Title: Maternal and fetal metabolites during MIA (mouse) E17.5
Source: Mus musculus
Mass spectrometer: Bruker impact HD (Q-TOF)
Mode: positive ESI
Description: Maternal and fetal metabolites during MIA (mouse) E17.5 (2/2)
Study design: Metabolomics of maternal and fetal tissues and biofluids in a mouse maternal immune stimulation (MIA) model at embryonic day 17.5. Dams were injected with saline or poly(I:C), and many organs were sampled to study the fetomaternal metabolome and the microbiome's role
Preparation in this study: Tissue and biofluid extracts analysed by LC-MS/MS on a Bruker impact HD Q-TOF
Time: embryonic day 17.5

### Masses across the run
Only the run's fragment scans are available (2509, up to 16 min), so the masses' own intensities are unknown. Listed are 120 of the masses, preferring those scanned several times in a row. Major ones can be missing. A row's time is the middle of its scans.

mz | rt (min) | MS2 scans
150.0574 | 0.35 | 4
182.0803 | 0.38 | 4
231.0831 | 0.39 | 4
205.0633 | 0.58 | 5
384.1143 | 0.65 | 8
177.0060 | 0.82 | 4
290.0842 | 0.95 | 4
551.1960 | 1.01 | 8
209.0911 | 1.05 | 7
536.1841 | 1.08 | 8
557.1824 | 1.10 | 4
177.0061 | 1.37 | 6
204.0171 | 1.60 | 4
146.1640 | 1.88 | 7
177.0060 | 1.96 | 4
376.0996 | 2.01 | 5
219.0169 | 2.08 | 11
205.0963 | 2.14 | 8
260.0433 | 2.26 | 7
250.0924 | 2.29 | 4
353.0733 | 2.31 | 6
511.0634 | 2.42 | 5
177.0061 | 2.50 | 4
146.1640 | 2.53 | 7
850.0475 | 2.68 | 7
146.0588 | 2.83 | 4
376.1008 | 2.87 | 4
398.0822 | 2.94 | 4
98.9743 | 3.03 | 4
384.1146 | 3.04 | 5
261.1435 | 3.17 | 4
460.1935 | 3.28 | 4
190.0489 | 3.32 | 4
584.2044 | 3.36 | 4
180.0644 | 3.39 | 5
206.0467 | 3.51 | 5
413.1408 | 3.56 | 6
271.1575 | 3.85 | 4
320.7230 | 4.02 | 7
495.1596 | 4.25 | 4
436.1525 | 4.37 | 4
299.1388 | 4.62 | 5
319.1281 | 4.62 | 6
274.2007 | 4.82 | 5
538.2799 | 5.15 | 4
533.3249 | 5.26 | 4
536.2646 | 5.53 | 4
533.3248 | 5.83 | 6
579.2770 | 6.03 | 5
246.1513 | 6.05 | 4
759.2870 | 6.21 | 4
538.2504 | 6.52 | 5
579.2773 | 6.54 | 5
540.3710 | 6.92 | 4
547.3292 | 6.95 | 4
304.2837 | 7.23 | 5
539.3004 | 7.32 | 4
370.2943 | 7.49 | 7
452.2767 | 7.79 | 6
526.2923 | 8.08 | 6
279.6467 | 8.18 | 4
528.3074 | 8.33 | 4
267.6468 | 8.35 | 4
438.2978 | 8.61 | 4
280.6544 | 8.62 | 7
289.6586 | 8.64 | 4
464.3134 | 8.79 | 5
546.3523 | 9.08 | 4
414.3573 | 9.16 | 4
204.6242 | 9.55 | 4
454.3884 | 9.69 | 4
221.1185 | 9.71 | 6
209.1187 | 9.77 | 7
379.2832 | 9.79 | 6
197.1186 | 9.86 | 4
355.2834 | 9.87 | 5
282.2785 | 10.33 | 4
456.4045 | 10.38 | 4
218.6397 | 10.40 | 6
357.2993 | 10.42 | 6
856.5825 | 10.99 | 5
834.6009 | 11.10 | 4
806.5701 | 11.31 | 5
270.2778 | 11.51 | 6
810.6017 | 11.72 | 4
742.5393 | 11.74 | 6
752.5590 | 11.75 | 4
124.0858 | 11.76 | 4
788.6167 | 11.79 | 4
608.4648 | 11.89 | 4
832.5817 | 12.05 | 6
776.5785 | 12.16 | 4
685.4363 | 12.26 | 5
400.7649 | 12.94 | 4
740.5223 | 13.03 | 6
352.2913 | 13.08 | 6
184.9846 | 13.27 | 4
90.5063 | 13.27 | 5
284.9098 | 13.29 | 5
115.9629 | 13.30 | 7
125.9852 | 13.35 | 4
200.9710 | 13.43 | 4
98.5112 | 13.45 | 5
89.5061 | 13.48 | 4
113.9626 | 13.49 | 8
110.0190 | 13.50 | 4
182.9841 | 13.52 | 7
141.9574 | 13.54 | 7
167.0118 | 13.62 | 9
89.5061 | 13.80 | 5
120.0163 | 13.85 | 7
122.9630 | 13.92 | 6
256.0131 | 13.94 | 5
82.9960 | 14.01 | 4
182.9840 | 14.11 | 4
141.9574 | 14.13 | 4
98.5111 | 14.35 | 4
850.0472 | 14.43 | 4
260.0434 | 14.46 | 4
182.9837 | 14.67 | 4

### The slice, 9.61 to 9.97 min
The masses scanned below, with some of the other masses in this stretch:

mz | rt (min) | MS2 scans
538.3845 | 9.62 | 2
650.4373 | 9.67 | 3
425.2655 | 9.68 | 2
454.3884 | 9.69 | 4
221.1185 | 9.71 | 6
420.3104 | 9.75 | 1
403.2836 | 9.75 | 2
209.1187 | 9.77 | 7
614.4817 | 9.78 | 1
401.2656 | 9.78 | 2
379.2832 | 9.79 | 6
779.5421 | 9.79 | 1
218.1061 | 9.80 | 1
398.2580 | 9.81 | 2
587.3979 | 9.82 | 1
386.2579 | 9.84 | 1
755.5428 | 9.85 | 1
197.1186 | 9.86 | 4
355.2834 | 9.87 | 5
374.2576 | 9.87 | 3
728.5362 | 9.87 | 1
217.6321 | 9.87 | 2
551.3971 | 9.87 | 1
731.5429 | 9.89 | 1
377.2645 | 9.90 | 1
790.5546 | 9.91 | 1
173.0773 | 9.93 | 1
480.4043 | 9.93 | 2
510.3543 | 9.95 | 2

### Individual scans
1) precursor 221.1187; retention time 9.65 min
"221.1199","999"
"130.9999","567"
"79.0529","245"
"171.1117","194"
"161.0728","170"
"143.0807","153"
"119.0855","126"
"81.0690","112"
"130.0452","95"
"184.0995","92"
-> Fragments with one fitting formula: 119.0855 C9H11+.

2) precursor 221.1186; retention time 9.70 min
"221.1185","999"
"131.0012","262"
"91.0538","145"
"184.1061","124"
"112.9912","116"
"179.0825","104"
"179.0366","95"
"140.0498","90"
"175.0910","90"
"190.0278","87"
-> Fragments with one fitting formula: 91.0538 C7H7+. Possible markers: 91.0538 (benzyl or tropylium).

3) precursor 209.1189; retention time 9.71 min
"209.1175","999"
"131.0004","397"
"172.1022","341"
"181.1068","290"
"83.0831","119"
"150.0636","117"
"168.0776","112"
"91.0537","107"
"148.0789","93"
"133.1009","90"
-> Fragments with one fitting formula: 133.1009 C10H13+.

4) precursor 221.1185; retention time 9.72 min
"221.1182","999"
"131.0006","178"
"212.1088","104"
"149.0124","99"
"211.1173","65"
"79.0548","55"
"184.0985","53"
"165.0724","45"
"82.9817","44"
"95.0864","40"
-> Unassigned.

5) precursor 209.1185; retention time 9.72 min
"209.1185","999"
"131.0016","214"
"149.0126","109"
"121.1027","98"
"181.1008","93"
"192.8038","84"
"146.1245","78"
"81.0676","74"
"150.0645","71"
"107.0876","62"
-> No annotation.

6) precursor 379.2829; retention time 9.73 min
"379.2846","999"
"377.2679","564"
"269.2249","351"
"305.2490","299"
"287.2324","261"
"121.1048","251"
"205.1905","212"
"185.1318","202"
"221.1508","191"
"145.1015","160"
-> The ion is C23H39O4+.

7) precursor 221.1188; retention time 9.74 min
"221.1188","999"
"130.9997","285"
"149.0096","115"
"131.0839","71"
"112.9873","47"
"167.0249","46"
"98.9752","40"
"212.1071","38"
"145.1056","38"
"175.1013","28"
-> Not annotated.

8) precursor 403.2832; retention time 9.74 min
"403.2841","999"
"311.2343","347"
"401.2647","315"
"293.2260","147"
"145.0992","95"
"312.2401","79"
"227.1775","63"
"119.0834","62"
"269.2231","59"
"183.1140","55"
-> Best ion formula, uncertain: C25H39O4+.

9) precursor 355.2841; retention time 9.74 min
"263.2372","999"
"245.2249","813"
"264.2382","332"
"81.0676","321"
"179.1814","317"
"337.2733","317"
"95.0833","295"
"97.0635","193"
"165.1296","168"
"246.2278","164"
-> The ion is C21H39O4+.

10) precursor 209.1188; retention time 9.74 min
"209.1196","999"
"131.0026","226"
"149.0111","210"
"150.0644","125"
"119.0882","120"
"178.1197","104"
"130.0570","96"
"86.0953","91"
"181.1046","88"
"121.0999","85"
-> Unknown.

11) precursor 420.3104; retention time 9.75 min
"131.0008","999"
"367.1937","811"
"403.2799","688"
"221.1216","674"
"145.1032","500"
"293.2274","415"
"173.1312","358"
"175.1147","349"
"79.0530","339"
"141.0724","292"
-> Best ion formula, uncertain: C25H42NO4+. Much of the strong signal is not assigned to this ion.

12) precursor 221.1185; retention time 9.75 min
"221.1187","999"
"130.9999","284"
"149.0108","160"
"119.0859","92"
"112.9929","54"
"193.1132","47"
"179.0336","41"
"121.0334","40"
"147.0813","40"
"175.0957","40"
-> No confident match or formula.

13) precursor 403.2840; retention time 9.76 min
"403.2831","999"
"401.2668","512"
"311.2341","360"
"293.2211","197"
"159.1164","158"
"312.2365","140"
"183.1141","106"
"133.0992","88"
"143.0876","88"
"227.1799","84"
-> The ion is C25H39O4+.

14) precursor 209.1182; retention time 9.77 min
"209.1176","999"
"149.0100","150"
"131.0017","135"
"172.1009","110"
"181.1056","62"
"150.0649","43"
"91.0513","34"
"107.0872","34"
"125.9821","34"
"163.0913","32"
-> Best ion formula, uncertain: C12H17O3+. This spectrum alone may not be enough to confirm it.

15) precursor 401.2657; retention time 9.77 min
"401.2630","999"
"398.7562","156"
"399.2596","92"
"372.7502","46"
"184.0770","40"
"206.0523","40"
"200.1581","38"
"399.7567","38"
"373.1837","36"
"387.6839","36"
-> The ion is C23H38NaO4+. Another ion of the same compound would help confirm this.

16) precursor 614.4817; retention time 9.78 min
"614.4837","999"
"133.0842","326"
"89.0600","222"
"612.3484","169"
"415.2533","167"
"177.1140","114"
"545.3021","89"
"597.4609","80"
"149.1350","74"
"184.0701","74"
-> Best ion formula, uncertain: C31H68NO10+.

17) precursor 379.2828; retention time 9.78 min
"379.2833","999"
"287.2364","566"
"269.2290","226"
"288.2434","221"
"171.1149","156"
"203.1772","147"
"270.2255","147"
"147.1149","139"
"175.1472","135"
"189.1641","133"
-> Tentatively the lipid MG 20:4 (C23H38O4, [M+H]+). This scan alone may not settle the call.
Assigned peaks: 175.1472 = C13H19+; 287.2364 = C20H31O+ (C3H8O3 lost); 288.2434 = C20H32O+•; 379.2833 = precursor

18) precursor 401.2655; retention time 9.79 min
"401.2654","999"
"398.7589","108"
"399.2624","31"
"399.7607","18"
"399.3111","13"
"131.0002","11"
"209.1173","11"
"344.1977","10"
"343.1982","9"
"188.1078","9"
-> Elutes with scan 17, and the two masses fit one molecule, C23H38O4, as [M+H]+ there and [M+Na]+ here. So this ion is probably C23H38NaO4+.

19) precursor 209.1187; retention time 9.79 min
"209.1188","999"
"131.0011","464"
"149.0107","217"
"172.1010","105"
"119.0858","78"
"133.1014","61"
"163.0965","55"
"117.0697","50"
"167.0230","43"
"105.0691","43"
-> Fragments with one fitting formula: 117.0697 C9H9+.

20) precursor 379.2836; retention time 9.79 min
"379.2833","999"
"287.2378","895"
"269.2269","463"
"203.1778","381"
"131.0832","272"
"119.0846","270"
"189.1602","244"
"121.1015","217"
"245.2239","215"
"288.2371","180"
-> The ion is C23H39O4+. This scan alone may not settle the call.

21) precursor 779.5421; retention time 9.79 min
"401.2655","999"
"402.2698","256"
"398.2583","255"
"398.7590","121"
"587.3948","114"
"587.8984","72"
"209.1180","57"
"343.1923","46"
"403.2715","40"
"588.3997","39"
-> Elutes with scan 17, and together they fit one molecule, C23H38O4, as [M+H]+ there and [2M+Na]+ here. Tentatively the lipid MG 20:4 (C23H38O4, [2M+Na]+). Another ion of the same compound would help confirm this.
Assigned peaks: 398.2583 = C29H34O+•

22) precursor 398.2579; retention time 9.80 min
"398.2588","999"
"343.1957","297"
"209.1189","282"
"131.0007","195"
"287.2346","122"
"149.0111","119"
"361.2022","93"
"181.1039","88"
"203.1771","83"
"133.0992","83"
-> Not annotated.

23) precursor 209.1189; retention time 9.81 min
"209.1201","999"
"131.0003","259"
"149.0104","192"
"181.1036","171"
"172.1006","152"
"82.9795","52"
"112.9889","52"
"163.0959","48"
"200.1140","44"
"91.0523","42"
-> No confident match or formula.

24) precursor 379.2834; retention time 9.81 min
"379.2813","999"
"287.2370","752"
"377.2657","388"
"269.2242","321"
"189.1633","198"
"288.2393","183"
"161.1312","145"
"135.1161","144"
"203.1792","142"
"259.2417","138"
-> The ion is C23H39O4+.
Assigned peaks: 135.1161 = C10H15+; 161.1312 = C12H17+; 189.1633 = C14H21+ (C9H18O4 lost); 203.1792 = C15H23+ (C8H16O4 lost); 259.2417 = C19H31+ (C4H8O4 lost); 269.2242 = C20H29+; 287.2370 = C20H31O+ (C3H8O3 lost); 379.2813 = precursor

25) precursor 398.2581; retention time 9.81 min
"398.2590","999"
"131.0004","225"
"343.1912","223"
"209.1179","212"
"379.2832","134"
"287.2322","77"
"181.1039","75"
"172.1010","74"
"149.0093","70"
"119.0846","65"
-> Fragments with one fitting formula: 119.0846 C9H11+.

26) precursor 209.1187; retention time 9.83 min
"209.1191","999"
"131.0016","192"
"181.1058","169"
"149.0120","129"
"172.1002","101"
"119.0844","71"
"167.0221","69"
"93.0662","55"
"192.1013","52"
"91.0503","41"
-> No confident match or formula.

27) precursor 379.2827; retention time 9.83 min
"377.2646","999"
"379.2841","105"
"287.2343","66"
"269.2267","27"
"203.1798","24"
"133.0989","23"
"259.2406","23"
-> The ion is C23H39O4+. This scan alone may not settle the call. Much of the strong signal is not assigned to this ion.

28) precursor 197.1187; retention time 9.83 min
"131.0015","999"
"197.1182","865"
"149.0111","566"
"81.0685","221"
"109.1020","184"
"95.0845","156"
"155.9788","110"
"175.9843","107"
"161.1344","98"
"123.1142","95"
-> Unassigned.

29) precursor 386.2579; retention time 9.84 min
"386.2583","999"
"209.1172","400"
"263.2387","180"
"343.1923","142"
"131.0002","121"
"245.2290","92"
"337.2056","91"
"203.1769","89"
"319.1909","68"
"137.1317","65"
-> Fragments with one fitting formula: 137.1317 C10H17+.

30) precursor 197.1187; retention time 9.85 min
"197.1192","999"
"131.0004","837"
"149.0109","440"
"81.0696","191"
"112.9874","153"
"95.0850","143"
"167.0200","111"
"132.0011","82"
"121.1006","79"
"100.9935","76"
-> Fragments with one fitting formula: 121.1006 C9H13+, 81.0696 C6H9+.

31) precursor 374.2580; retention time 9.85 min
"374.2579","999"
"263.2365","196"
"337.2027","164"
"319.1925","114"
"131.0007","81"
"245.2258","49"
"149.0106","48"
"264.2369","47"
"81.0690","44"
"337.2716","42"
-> Fragments with one fitting formula: 81.0690 C6H9+.

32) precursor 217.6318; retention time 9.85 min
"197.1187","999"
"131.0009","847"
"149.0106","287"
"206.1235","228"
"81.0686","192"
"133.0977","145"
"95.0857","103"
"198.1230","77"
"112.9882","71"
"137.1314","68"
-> No confident match or formula.

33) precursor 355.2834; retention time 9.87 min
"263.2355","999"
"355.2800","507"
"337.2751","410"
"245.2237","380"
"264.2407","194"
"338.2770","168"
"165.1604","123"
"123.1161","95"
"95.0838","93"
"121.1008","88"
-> Fragments with one fitting formula: 123.1161 C9H15+, 121.1008 C9H13+.

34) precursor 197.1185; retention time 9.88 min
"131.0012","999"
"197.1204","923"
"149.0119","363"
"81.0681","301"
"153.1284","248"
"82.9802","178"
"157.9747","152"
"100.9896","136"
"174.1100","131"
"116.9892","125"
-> Neutral losses: CO2 to 153.1284.

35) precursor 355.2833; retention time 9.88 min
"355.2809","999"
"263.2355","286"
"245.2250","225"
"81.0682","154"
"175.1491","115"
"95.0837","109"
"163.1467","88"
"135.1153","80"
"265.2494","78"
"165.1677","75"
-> Probably MG 18:2, C21H38O4, as [M+H]+.

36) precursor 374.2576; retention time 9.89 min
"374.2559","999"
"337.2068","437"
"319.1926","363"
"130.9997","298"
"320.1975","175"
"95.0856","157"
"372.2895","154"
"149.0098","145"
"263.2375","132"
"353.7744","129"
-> Fragments with one fitting formula: 95.0856 C7H11+.

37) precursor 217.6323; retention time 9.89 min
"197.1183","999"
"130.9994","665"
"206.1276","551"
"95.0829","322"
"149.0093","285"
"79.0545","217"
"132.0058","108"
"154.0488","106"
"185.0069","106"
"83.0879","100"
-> Unassigned.

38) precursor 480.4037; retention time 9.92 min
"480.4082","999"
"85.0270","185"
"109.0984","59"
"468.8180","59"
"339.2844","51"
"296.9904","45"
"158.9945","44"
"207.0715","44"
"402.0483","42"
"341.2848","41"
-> Unknown.

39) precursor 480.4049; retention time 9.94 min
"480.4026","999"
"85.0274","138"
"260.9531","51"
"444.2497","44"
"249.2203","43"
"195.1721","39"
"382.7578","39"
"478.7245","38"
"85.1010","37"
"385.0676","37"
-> Fragments with one fitting formula: 85.1010 C6H13+, 85.0274 C4H5O2+.

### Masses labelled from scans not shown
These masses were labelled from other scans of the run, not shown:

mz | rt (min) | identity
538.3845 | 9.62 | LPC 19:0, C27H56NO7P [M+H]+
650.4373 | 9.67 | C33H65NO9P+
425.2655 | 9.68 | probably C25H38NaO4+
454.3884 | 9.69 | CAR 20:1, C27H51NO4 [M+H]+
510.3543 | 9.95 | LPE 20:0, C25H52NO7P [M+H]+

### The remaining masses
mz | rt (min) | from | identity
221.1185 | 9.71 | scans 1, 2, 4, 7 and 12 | unassigned
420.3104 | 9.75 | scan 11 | tentatively C25H42NO4+ (the spectrum may be mixed)
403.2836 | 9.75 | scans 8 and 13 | tentatively C25H39O4+
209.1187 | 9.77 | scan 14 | tentatively C12H17O3+
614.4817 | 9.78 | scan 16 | tentatively C31H68NO10+
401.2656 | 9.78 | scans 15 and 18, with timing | probably [M+Na]+ of the molecule that gives 379.2832 (tentatively MG 20:4)
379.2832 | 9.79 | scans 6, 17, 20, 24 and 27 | tentatively MG 20:4, C23H38O4 [M+H]+
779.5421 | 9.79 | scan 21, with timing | probably [2M+Na]+ of the molecule that gives 379.2832 (tentatively MG 20:4)
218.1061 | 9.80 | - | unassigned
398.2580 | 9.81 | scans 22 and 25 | unassigned
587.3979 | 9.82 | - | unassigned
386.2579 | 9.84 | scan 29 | unassigned
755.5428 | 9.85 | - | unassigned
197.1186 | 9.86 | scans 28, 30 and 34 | unassigned
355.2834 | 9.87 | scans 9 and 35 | likely MG 18:2, C21H38O4 [M+H]+
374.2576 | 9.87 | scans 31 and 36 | unassigned
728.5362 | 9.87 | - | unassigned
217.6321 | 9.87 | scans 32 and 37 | unassigned
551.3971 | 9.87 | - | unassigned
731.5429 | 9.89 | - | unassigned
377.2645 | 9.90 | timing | probably [M+Na]+ of the molecule that gives 355.2834 (likely MG 18:2)
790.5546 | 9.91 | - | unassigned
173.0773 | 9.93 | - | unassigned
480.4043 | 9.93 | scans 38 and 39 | unassigned

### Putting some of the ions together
- At 9.79 min, 3 masses probably come from one molecule, tentatively MG 20:4 (C23H38O4): 379.2832 [M+H]+, 401.2656 [M+Na]+ and 779.5421 [2M+Na]+.
- At 9.87 min, 2 masses probably come from one molecule, likely MG 18:2 (C21H38O4): 355.2834 [M+H]+ and 377.2645 [M+Na]+.